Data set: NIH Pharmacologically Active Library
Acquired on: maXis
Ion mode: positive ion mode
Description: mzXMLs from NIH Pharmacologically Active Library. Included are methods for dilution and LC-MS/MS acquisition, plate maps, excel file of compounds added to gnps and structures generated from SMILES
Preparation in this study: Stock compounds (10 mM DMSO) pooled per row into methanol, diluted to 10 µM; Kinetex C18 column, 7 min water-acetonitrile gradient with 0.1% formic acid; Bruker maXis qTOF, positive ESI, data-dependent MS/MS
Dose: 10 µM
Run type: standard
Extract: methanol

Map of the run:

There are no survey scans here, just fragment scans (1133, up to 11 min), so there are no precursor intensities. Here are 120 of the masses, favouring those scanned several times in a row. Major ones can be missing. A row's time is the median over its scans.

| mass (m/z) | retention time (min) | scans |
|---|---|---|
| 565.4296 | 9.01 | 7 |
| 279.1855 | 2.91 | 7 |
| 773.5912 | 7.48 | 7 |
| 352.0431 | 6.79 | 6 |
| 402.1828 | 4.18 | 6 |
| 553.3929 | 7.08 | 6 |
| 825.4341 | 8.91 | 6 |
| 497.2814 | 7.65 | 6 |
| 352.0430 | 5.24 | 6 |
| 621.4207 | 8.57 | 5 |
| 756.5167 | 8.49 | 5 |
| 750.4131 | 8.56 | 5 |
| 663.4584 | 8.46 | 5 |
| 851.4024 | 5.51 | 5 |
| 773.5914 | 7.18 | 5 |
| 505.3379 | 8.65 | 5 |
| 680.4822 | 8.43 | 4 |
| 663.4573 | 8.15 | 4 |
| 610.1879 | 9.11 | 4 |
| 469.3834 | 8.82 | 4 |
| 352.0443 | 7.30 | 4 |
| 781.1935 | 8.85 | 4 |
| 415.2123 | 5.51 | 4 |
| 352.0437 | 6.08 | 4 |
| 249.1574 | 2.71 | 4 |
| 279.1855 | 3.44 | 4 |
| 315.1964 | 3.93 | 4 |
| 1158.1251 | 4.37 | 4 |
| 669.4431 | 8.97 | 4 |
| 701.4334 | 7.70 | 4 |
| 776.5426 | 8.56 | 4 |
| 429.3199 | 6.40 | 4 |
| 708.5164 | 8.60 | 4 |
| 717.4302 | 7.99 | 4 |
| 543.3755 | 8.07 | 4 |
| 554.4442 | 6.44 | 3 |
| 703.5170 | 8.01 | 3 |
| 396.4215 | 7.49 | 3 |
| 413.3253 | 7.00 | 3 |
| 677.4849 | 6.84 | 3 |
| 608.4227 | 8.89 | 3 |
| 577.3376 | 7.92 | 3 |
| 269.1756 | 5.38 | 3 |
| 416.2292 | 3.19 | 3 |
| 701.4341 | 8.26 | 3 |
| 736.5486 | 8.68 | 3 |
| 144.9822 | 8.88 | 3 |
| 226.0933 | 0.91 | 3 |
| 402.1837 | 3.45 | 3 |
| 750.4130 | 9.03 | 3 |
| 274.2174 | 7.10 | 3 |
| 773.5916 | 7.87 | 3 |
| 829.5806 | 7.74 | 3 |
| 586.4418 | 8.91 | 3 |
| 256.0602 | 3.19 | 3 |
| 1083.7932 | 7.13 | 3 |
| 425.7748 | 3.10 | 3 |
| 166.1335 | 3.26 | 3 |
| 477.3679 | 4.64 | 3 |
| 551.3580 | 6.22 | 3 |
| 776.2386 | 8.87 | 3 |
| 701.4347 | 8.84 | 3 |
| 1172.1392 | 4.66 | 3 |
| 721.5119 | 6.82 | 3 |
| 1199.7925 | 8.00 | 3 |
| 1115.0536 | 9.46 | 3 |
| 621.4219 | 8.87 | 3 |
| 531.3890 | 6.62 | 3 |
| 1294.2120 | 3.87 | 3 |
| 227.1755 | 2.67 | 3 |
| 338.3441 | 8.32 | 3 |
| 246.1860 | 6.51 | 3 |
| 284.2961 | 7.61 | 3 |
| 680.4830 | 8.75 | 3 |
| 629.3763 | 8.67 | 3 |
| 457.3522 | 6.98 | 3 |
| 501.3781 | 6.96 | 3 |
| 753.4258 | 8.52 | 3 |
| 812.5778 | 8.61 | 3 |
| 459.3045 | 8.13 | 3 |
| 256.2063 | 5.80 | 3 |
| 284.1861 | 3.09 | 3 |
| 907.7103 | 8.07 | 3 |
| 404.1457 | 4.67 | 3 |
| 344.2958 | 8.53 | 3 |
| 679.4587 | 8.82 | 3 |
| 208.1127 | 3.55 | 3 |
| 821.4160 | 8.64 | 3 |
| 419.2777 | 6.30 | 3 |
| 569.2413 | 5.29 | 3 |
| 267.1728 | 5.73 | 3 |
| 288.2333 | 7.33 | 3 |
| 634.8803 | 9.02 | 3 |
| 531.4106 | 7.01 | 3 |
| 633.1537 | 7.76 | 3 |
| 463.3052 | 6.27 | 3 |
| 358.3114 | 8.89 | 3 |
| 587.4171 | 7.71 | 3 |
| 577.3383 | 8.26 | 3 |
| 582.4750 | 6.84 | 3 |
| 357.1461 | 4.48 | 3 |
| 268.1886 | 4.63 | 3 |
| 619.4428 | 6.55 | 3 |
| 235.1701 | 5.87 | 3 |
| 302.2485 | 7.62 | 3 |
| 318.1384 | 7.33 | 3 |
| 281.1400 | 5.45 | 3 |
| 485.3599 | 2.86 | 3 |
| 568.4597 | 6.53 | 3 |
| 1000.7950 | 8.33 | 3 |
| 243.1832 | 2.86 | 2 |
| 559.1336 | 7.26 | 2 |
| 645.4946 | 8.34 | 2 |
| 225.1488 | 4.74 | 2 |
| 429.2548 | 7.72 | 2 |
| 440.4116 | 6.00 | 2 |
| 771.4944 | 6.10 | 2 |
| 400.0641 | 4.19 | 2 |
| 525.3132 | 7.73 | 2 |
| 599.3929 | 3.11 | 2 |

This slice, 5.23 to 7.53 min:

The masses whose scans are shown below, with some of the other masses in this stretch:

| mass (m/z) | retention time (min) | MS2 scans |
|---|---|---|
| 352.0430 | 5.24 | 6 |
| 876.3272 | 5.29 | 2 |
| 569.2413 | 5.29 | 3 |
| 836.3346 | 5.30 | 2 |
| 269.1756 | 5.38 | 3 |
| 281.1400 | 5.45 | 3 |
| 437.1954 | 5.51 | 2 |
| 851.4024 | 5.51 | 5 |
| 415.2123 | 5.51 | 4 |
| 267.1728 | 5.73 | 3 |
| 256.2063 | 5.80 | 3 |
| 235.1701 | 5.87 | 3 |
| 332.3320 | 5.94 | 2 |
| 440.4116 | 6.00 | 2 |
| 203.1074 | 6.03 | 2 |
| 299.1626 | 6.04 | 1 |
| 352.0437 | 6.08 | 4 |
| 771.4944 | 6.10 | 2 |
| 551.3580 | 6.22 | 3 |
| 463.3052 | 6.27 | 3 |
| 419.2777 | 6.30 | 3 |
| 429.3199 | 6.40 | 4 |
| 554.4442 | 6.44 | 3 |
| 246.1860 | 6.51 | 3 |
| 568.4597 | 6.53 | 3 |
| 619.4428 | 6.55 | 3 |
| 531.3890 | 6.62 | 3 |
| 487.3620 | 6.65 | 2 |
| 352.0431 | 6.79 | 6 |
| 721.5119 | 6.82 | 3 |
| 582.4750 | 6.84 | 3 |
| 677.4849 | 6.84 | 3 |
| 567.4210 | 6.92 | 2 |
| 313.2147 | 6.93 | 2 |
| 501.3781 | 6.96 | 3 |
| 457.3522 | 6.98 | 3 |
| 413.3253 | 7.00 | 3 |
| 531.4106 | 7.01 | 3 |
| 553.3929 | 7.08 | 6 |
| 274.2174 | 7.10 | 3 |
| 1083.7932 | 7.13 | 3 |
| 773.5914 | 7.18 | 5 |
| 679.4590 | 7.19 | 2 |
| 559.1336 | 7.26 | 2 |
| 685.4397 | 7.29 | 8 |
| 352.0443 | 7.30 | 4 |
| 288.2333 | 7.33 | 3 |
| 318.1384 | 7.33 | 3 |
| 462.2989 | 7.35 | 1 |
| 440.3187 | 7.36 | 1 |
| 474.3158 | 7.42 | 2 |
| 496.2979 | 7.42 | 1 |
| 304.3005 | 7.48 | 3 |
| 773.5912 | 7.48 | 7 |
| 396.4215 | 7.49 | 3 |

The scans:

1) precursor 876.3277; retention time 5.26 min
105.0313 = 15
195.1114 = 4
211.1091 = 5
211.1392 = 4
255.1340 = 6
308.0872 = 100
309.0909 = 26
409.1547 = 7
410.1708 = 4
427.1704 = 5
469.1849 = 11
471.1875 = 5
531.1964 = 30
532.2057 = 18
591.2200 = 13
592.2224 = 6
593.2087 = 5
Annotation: Likely Paclitaxel, CC(=O)OC1C(=O)C2(C)C(O)CC3OCC3(OC(C)=O)C2C(OC(=O)c2ccccc2)C2(O)CC(OC(=O)C(O)C(NC(=O)c3ccccc3)c3ccccc3)C(C)=C1C2(C)C or a close isomer (C47H51NO14, [M+Na]+). (p = 0.90). Likely class: Prenol lipids.
Fragment ions:
255.1340: C15H20NaO2+
Possible structures for C47H51NO14 [M+Na]+ (probability):
0.25 Paclitaxel, CC(=O)OC1C(=O)C2(C)C(O)CC3OCC3(OC(C)=O)C2C(OC(=O)c2ccccc2)C2(O)CC(OC(=O)C(O)C(NC(=O)c3ccccc3)c3ccccc3)C(C)=C1C2(C)C
0.11 CC(=O)OC1C(=O)C2(C)CC(O)C3OCC3(OC(C)=O)C2C(OC(=O)c2ccccc2)C2(O)CC(OC(=O)C(O)C(NC(=O)c3ccccc3)c3ccccc3)C(C)=C1C2(C)C
0.06 CC(=O)OC1CC2OCC2(OC(C)=O)C2C(OC(=O)c3ccccc3)C3(O)CC(OC(=O)C(O)C(NC(=O)c4ccccc4)c4ccccc4)C(C)=C(C(O)C(=O)C12C)C3(C)C
0.05 CC(=O)OC1C(=O)C2(C)C(O)CC3OCC3(OC(C)=O)C2C(C(=O)Oc2ccccc2)C2(O)CC(OC(=O)C(O)C(NC(=O)c3ccccc3)c3ccccc3)C(C)=C1C2(C)C
0.03 CC(=O)OC1C(=O)C2(C)C(O)CC3OCC3(OC(=O)c3ccccc3)C2C(OC(C)=O)C2(O)CC(OC(=O)C(O)C(NC(=O)c3ccccc3)c3ccccc3)C(C)=C1C2(C)C
0.50 none of these

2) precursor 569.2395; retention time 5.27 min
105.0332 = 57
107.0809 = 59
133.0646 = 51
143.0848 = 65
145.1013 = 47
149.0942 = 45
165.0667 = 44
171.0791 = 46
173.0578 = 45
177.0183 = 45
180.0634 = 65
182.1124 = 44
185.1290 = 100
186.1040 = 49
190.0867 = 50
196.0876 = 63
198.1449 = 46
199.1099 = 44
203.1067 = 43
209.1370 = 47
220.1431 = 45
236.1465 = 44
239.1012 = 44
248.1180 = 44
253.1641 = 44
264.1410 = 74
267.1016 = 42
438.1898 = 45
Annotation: Ion formula probably C31H37O10+. A better scan would help confirm this. Some main peaks are unassigned, so the spectrum may be mixed.

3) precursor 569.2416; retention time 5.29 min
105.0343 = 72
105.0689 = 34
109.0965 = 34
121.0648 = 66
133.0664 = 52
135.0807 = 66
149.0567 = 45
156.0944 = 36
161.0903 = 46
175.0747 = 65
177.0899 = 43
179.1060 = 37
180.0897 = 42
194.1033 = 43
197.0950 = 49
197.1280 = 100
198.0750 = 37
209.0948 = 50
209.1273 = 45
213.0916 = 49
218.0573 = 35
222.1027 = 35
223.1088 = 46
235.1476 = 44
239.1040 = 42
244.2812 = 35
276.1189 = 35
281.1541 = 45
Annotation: Ion formula probably C31H37O10+. (p = 0.78).
Fragment ions:
105.0343: C7H5O+
105.0689: C8H9+
121.0648: C8H9O+
135.0807: C9H11O+
175.0747: C11H11O2+
177.0899: C11H13O2+
179.1060: C11H15O2+
197.0950: C14H13O+
209.0948: C15H13O+
213.0916: C14H13O2+
223.1088: C16H15O+
235.1476: C18H19+
239.1040: C16H15O2+
281.1541: C19H21O2+

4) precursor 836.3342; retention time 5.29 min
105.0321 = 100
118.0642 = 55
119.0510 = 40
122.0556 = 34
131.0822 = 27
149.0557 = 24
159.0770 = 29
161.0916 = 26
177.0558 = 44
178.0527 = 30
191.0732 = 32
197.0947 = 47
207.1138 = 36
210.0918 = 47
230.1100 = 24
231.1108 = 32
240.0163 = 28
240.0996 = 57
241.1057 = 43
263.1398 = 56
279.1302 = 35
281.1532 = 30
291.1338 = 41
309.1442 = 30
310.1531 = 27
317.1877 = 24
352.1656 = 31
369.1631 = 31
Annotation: [M+H-H2O]+ of C47H51NO14; a weak lead is Paclitaxel, CC(=O)OC1C(=O)C2(C)C(O)CC3OCC3(OC(C)=O)C2C(OC(=O)c2ccccc2)C2(O)CC(OC(=O)C(O)C(NC(=O)c3ccccc3)c3ccccc3)C(C)=C1C2(C)C or something close to it. (p = 0.55).
Fragment ions:
105.0321: C7H5O+
118.0642: C8H8N+
177.0558: C10H9O3+
197.0947: C14H13O+
207.1138: C16H15+
210.0918: C14H12NO+
240.0996: C15H14NO2+
241.1057: C12H17O5+
263.1398: C19H19O+
281.1532: C19H21O2+
291.1338: C20H19O2+
309.1442: C20H21O3+
317.1877: C23H25O+
369.1631: C29H21+

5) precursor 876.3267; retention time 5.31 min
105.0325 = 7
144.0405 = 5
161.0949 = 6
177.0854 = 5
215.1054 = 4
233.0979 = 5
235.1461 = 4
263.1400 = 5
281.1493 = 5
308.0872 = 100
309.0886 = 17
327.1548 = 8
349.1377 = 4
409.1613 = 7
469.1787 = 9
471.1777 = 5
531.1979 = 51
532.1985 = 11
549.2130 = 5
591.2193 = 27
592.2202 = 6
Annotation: Ion C47H51NNaO14+, likely [M+Na]+ of C47H51NO14; structure open. (p = 0.90). Likely class: Prenol lipids.
Fragment ions:
144.0405: C7H7NNaO+
281.1493: C17H22NaO2+
349.1377: C20H22NaO4+

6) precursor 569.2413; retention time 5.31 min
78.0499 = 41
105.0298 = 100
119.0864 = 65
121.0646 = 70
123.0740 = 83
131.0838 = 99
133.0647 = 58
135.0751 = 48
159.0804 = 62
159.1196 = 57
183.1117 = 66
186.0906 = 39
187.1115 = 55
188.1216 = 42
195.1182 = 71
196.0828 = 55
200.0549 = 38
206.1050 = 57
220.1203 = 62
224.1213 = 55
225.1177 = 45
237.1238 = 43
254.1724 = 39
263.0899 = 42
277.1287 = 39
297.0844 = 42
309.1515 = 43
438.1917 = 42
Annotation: Ion formula probably C31H37O10+.

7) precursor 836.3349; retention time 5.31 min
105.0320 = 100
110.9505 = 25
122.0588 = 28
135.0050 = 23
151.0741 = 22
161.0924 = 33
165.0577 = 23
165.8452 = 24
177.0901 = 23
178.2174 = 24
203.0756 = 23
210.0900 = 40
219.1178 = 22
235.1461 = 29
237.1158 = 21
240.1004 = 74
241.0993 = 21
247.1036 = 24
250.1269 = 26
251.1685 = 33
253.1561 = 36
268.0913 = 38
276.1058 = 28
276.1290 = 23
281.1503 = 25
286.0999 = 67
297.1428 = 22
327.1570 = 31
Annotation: [M+H-H2O]+ of C47H51NO14; a weak lead is Paclitaxel, CC(=O)OC1C(=O)C2(C)C(O)CC3OCC3(OC(C)=O)C2C(OC(=O)c2ccccc2)C2(O)CC(OC(=O)C(O)C(NC(=O)c3ccccc3)c3ccccc3)C(C)=C1C2(C)C or something close to it. (p = 0.55).
Fragment ions:
105.0320: C7H5O+
122.0588: C7H8NO+
151.0741: C9H11O2+
177.0901: C11H13O2+
210.0900: C14H12NO+
219.1178: C17H15+
235.1461: C18H19+
240.1004: C15H14NO2+
241.0993: C19H13+
250.1269: C10H20NO6+
253.1561: C18H21O+
276.1058: C11H18NO7+
281.1503: C19H21O2+
327.1570: C20H23O4+
Possible structures for C47H51NO14 [M+H-H2O]+ (probability):
0.10 Paclitaxel, CC(=O)OC1C(=O)C2(C)C(O)CC3OCC3(OC(C)=O)C2C(OC(=O)c2ccccc2)C2(O)CC(OC(=O)C(O)C(NC(=O)c3ccccc3)c3ccccc3)C(C)=C1C2(C)C
0.90 none of these

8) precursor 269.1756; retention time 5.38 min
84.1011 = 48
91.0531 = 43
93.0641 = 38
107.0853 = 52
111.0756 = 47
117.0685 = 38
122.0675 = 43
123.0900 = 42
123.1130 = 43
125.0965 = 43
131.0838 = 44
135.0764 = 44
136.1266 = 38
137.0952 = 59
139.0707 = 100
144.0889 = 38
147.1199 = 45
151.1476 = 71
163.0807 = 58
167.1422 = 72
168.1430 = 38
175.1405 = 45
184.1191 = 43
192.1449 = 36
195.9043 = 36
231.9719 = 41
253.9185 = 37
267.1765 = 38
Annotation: Ion formula probably C15H25O4+. A better scan would help confirm this. Some main peaks are unassigned, so the spectrum may be mixed.

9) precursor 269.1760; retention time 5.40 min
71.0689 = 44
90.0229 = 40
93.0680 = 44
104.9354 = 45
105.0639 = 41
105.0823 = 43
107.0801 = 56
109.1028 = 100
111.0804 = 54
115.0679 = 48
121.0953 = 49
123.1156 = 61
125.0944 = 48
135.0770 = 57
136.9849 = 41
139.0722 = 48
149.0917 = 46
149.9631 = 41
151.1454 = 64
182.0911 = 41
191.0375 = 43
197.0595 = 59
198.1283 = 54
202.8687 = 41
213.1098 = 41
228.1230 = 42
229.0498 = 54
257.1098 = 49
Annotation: Ion formula probably C15H25O4+. A better scan would help confirm this. Some main peaks are unassigned, so the spectrum may be mixed.

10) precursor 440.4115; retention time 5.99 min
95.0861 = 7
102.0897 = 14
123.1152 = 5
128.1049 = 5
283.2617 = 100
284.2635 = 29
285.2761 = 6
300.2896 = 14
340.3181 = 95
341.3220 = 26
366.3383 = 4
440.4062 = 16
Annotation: Ion C27H54NO3+, likely [M+H]+ of C27H53NO3; structure open. (p = 0.94).
Fragment ions:
95.0861: C7H11+
102.0897: C5H12NO+
123.1152: C9H15+
128.1049: C7H14NO+
283.2617: C18H35O2+
285.2761: C18H37O2+
300.2896: C18H38NO2+
340.3181: C21H42NO2+
366.3383: C23H44NO2+ loss of C4H10O
440.4062: C27H54NO3+ (precursor)
Possible structures for C27H53NO3 [M+H]+ (probability):
0.21 CCCCCCCCCCCCCCCC(=O)OCCN1C(C)(C)CC(O)CC1(C)C (in silico)
0.79 none of these

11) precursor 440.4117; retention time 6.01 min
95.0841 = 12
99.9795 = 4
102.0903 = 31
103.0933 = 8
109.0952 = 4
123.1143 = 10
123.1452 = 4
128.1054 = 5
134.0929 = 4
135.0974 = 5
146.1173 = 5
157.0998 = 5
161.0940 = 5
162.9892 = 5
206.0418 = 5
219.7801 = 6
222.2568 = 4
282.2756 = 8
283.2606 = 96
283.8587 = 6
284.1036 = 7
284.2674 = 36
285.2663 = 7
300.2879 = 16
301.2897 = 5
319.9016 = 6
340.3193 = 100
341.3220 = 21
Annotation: Ion C27H54NO3+, likely [M+H]+ of C27H53NO3; structure open. (p = 0.92). Likely class: Fatty Acyls.
Fragment ions:
95.0841: C7H11+
102.0903: C5H12NO+
128.1054: C7H14NO+
146.1173: C7H16NO2+
157.0998: C12H13+
161.0940: C11H13O+
282.2756: C18H36NO+
283.2606: C18H35O2+
300.2879: C18H38NO2+
340.3193: C21H42NO2+
Possible structures for C27H53NO3 [M+H]+ (probability):
0.21 CCCCCCCCCCCCCCCC(=O)OCCN1C(C)(C)CC(O)CC1(C)C (in silico)
0.79 none of these

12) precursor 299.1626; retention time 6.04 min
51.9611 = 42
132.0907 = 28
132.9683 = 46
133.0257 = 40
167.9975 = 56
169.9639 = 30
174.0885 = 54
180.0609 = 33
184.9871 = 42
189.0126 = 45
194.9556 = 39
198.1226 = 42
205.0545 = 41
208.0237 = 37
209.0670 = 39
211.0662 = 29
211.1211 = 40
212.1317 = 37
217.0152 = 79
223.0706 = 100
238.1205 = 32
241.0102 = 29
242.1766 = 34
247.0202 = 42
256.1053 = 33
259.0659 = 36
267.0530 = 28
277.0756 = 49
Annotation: Ion formula probably C17H24NaO3+. This ion alone may not settle the call. Some main peaks are unassigned, so the spectrum may be mixed.

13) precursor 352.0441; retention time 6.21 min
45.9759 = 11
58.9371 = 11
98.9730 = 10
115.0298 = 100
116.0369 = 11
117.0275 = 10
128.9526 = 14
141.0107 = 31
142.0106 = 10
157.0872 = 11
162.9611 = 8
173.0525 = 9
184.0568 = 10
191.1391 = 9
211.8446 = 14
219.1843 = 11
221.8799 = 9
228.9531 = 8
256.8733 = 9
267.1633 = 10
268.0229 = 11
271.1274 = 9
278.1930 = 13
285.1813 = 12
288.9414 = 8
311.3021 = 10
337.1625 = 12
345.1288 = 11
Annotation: Tentatively Meloxicam, Cc1cnc(NC(=O)C2=C(O)c3ccccc3S(=O)(=O)N2C)s1 (C14H13N3O4S2, [M+H]+). (p = 0.61).
Fragment ions:
98.9730: H3O4S+
117.0275: C3H5N2O3+
141.0107: C5H5N2OS+
162.9611: C3H3N2O2S2+
268.0229: C10H10N3O2S2+ loss of C4H4O2
Possible structures for C14H13N3O4S2 [M+H]+ (probability):
0.82 Meloxicam, Cc1cnc(NC(=O)C2=C(O)c3ccccc3S(=O)(=O)N2C)s1
0.18 none of these

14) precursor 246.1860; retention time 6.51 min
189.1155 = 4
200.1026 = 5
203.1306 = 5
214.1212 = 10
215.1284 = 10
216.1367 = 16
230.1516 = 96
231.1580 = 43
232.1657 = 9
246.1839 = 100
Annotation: Ion C16H24NO+, likely [M+H]+ of C16H23NO; structure open. (p = 0.91).
Fragment ions:
216.1367: C14H18NO+ loss of C2H6
230.1516: C15H20NO+ loss of CH4
246.1839: C16H24NO+ (precursor)
Possible structures for C16H23NO [M+H]+ (probability):
0.33 5,7-ditert-butyl-2-methyl-1,3-benzoxazole, Cc1nc2cc(C(C)(C)C)cc(C(C)(C)C)c2o1
0.04 6,8-ditert-butyl-2H-pyrano[2,3-c]pyridine, CC(C)(C)c1cc2c(c(C(C)(C)C)n1)OCC=C2
0.63 none of these

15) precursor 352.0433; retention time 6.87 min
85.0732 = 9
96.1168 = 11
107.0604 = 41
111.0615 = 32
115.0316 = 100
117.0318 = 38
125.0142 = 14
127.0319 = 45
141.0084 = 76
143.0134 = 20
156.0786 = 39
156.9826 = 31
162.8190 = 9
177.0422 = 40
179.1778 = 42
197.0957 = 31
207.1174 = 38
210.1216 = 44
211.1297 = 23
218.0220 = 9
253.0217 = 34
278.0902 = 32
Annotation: [M+H]+ of C14H13N3O4S2: Meloxicam, Cc1cnc(NC(=O)C2=C(O)c3ccccc3S(=O)(=O)N2C)s1, or an isomer much like it. (p = 1.00). Likely class: Benzothiazines.
Fragment ions:
107.0604: C6H7N2+
115.0316: C4H7N2S+
127.0319: C5H7N2S+
156.0786: C11H10N+
218.0220: C6H8N3O4S+
Possible structures for C14H13N3O4S2 [M+H]+ (probability):
0.52 Meloxicam, Cc1cnc(NC(=O)C2=C(O)c3ccccc3S(=O)(=O)N2C)s1
0.48 none of these

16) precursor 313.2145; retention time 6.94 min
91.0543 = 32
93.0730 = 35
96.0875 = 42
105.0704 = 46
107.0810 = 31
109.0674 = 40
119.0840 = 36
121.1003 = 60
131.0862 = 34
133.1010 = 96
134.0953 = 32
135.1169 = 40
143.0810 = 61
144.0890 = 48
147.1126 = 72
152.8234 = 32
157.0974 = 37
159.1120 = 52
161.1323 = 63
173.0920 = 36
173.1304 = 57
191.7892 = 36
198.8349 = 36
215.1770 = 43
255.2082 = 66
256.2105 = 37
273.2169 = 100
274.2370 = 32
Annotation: Ion formula probably C21H29O2+. A better scan would help confirm this. Some main peaks are unassigned, so the spectrum may be mixed.

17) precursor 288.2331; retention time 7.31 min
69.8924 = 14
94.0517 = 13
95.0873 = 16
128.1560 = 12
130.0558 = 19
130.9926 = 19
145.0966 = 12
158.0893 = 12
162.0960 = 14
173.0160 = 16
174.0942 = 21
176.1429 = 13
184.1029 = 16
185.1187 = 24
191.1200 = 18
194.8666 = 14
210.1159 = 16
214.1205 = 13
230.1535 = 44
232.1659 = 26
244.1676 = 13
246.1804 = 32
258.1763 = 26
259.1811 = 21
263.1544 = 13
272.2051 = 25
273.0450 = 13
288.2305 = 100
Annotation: Ion formula probably C19H30NO+. A better scan would help confirm this. Some main peaks are unassigned, so the spectrum may be mixed.

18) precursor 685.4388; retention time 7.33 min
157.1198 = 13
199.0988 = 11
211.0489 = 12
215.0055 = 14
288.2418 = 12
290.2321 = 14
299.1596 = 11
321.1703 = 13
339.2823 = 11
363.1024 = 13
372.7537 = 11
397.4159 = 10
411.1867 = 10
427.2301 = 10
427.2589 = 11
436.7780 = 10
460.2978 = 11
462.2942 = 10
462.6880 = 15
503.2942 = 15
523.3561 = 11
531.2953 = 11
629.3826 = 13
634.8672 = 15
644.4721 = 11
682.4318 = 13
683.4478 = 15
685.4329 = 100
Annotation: Ion formula C42H63NaO4P+; adduct and structure open. This ion alone may not settle the call.

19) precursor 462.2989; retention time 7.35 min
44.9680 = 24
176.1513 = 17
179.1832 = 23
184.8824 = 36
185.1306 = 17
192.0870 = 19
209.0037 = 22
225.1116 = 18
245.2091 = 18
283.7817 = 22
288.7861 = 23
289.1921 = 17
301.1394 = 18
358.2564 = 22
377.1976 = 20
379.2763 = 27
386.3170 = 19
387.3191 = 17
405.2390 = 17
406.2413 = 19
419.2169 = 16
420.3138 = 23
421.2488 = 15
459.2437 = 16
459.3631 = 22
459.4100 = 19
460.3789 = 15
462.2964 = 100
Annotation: Ion formula probably C28H41NNaO3+. This ion alone may not settle the call. Some main peaks are unassigned, so the spectrum may be mixed.

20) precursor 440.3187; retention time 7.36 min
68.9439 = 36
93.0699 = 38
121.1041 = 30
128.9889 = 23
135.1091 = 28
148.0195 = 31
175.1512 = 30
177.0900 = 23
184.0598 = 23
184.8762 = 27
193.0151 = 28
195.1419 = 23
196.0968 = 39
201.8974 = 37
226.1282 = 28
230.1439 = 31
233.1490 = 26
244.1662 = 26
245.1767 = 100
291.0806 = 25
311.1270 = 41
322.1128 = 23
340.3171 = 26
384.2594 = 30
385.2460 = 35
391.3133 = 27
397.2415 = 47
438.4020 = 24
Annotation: Ion formula probably C28H42NO3+. A better scan would help confirm this. Some main peaks are unassigned, so the spectrum may be mixed.

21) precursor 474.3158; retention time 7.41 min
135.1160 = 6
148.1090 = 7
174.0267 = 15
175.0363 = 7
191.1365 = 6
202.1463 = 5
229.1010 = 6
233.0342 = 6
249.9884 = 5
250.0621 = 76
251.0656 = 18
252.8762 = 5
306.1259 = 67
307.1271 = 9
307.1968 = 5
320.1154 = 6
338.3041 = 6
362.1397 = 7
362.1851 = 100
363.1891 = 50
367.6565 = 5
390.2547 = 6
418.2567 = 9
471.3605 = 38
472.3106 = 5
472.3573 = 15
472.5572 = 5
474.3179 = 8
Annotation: Ion C28H45NO3P+, likely [M+H]+ of C28H44NO3P; structure open. (p = 0.74).
Fragment ions:
135.1160: C10H15+
229.1010: C18H13+
233.0342: C12H10O3P+
306.1259: C16H21NO3P+
362.1851: C20H29NO3P+
Possible structures for C28H44NO3P [M+H]+ (probability):
0.15 CC(C)(C)c1ccc(OP(N)(=O)Oc2ccc(C(C)(C)C)cc2C(C)(C)C)c(C(C)(C)C)c1 (in silico)
0.85 none of these

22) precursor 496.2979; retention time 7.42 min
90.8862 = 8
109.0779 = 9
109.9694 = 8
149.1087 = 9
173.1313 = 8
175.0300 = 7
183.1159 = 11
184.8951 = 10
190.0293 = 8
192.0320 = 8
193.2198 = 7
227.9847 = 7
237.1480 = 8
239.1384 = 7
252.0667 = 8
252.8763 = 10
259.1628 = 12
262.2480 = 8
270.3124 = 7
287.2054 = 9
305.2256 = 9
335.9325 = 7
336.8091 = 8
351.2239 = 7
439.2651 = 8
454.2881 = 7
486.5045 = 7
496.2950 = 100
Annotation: Comes out with scan 21, and the two masses fit one molecule, C28H44NO3P, as [M+H]+ there and [M+Na]+ here. That would make the ion C28H44NNaO3P+.

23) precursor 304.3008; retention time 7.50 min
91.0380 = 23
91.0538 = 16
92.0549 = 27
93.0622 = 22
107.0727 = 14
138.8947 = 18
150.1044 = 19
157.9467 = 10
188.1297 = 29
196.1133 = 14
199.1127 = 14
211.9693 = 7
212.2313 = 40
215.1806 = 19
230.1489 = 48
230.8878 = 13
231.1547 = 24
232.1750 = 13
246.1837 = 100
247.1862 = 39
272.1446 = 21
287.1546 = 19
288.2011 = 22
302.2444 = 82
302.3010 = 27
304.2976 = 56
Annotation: Ion formula probably C21H38N+. Some main peaks are unassigned, so the spectrum may be mixed.

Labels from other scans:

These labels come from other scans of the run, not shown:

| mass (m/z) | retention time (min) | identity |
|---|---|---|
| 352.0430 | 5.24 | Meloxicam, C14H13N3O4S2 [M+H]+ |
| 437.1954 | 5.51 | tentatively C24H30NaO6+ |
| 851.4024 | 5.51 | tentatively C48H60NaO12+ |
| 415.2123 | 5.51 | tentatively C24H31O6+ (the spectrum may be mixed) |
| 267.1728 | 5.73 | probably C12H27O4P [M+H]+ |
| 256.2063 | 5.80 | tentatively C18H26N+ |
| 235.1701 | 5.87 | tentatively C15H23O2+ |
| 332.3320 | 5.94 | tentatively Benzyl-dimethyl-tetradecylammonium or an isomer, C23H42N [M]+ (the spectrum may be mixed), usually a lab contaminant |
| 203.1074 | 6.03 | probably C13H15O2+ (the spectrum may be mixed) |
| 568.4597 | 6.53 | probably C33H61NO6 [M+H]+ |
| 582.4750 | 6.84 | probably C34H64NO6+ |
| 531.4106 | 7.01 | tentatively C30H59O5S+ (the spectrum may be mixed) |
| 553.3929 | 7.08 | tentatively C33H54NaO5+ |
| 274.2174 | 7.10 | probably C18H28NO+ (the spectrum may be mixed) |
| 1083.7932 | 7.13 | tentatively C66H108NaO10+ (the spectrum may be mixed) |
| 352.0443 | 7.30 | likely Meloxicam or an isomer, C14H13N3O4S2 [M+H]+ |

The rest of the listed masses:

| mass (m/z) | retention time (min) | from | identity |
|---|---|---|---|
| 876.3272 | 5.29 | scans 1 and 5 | likely Paclitaxel or an isomer, C47H51NO14 [M+Na]+ |
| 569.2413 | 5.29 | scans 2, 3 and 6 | tentatively C31H37O10+ (the spectrum may be mixed) |
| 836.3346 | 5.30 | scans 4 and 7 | tentatively Paclitaxel or an isomer, C47H51NO14 [M+H-H2O]+ |
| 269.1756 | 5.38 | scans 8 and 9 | tentatively C15H25O4+ (the spectrum may be mixed) |
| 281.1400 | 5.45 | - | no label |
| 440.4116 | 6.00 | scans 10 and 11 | probably C27H53NO3 [M+H]+ |
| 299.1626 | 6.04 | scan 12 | tentatively C17H24NaO3+ (the spectrum may be mixed) |
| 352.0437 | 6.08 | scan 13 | tentatively Meloxicam, C14H13N3O4S2 [M+H]+ |
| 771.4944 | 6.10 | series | likely a PEG-type polymer or detergent, in a series with steps of C2H4O |
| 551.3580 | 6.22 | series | likely a PEG-type polymer or detergent, in a series with steps of C2H4O |
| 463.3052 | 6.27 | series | likely a PEG-type polymer or detergent, in a series with steps of C2H4O |
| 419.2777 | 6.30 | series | likely a PEG-type polymer or detergent, in a series with steps of C2H4O |
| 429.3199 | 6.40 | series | likely a PEG-type polymer or detergent, in a series with steps of C2H4O |
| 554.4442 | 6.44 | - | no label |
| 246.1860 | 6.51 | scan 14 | probably C16H23NO [M+H]+ |
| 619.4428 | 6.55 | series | likely a PEG-type polymer or detergent, in a series with steps of C2H4O |
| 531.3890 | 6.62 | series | likely a PEG-type polymer or detergent, in a series with steps of C2H4O |
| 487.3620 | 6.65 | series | likely a PEG-type polymer or detergent, in a series with steps of C2H4O |
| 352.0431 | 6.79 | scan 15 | Meloxicam or an isomer, C14H13N3O4S2 [M+H]+ |
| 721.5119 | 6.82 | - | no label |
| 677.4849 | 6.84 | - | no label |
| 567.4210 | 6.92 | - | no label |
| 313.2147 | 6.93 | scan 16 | tentatively C21H29O2+ (the spectrum may be mixed) |
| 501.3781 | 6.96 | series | likely a PEG-type polymer or detergent, in a series with steps of C2H4O |
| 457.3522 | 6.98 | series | likely a PEG-type polymer or detergent, in a series with steps of C2H4O |
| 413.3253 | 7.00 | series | likely a PEG-type polymer or detergent, in a series with steps of C2H4O |
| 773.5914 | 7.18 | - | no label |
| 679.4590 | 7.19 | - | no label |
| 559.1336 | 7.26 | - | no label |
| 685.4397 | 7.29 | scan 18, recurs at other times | probably C42H63NaO4P+ (perhaps background, or a peak's tail) |
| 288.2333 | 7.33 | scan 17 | tentatively C19H30NO+ (the spectrum may be mixed) |
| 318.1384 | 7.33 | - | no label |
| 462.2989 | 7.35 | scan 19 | tentatively C28H41NNaO3+ (the spectrum may be mixed) |
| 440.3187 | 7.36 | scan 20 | tentatively C28H42NO3+ (the spectrum may be mixed) |
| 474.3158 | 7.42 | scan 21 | probably C28H44NO3P [M+H]+ |
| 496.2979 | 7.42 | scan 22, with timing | probably [M+Na]+ of the molecule that gives 474.3158 (C28H44NO3P) |
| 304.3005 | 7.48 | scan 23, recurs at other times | tentatively C21H38N+ (the spectrum may be mixed) (perhaps background, or a peak's tail) |
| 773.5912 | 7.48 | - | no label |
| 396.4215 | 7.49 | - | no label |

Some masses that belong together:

- At 7.42 min, 2 masses probably come from one molecule, C28H44NO3P: 474.3158 [M+H]+ and 496.2979 [M+Na]+.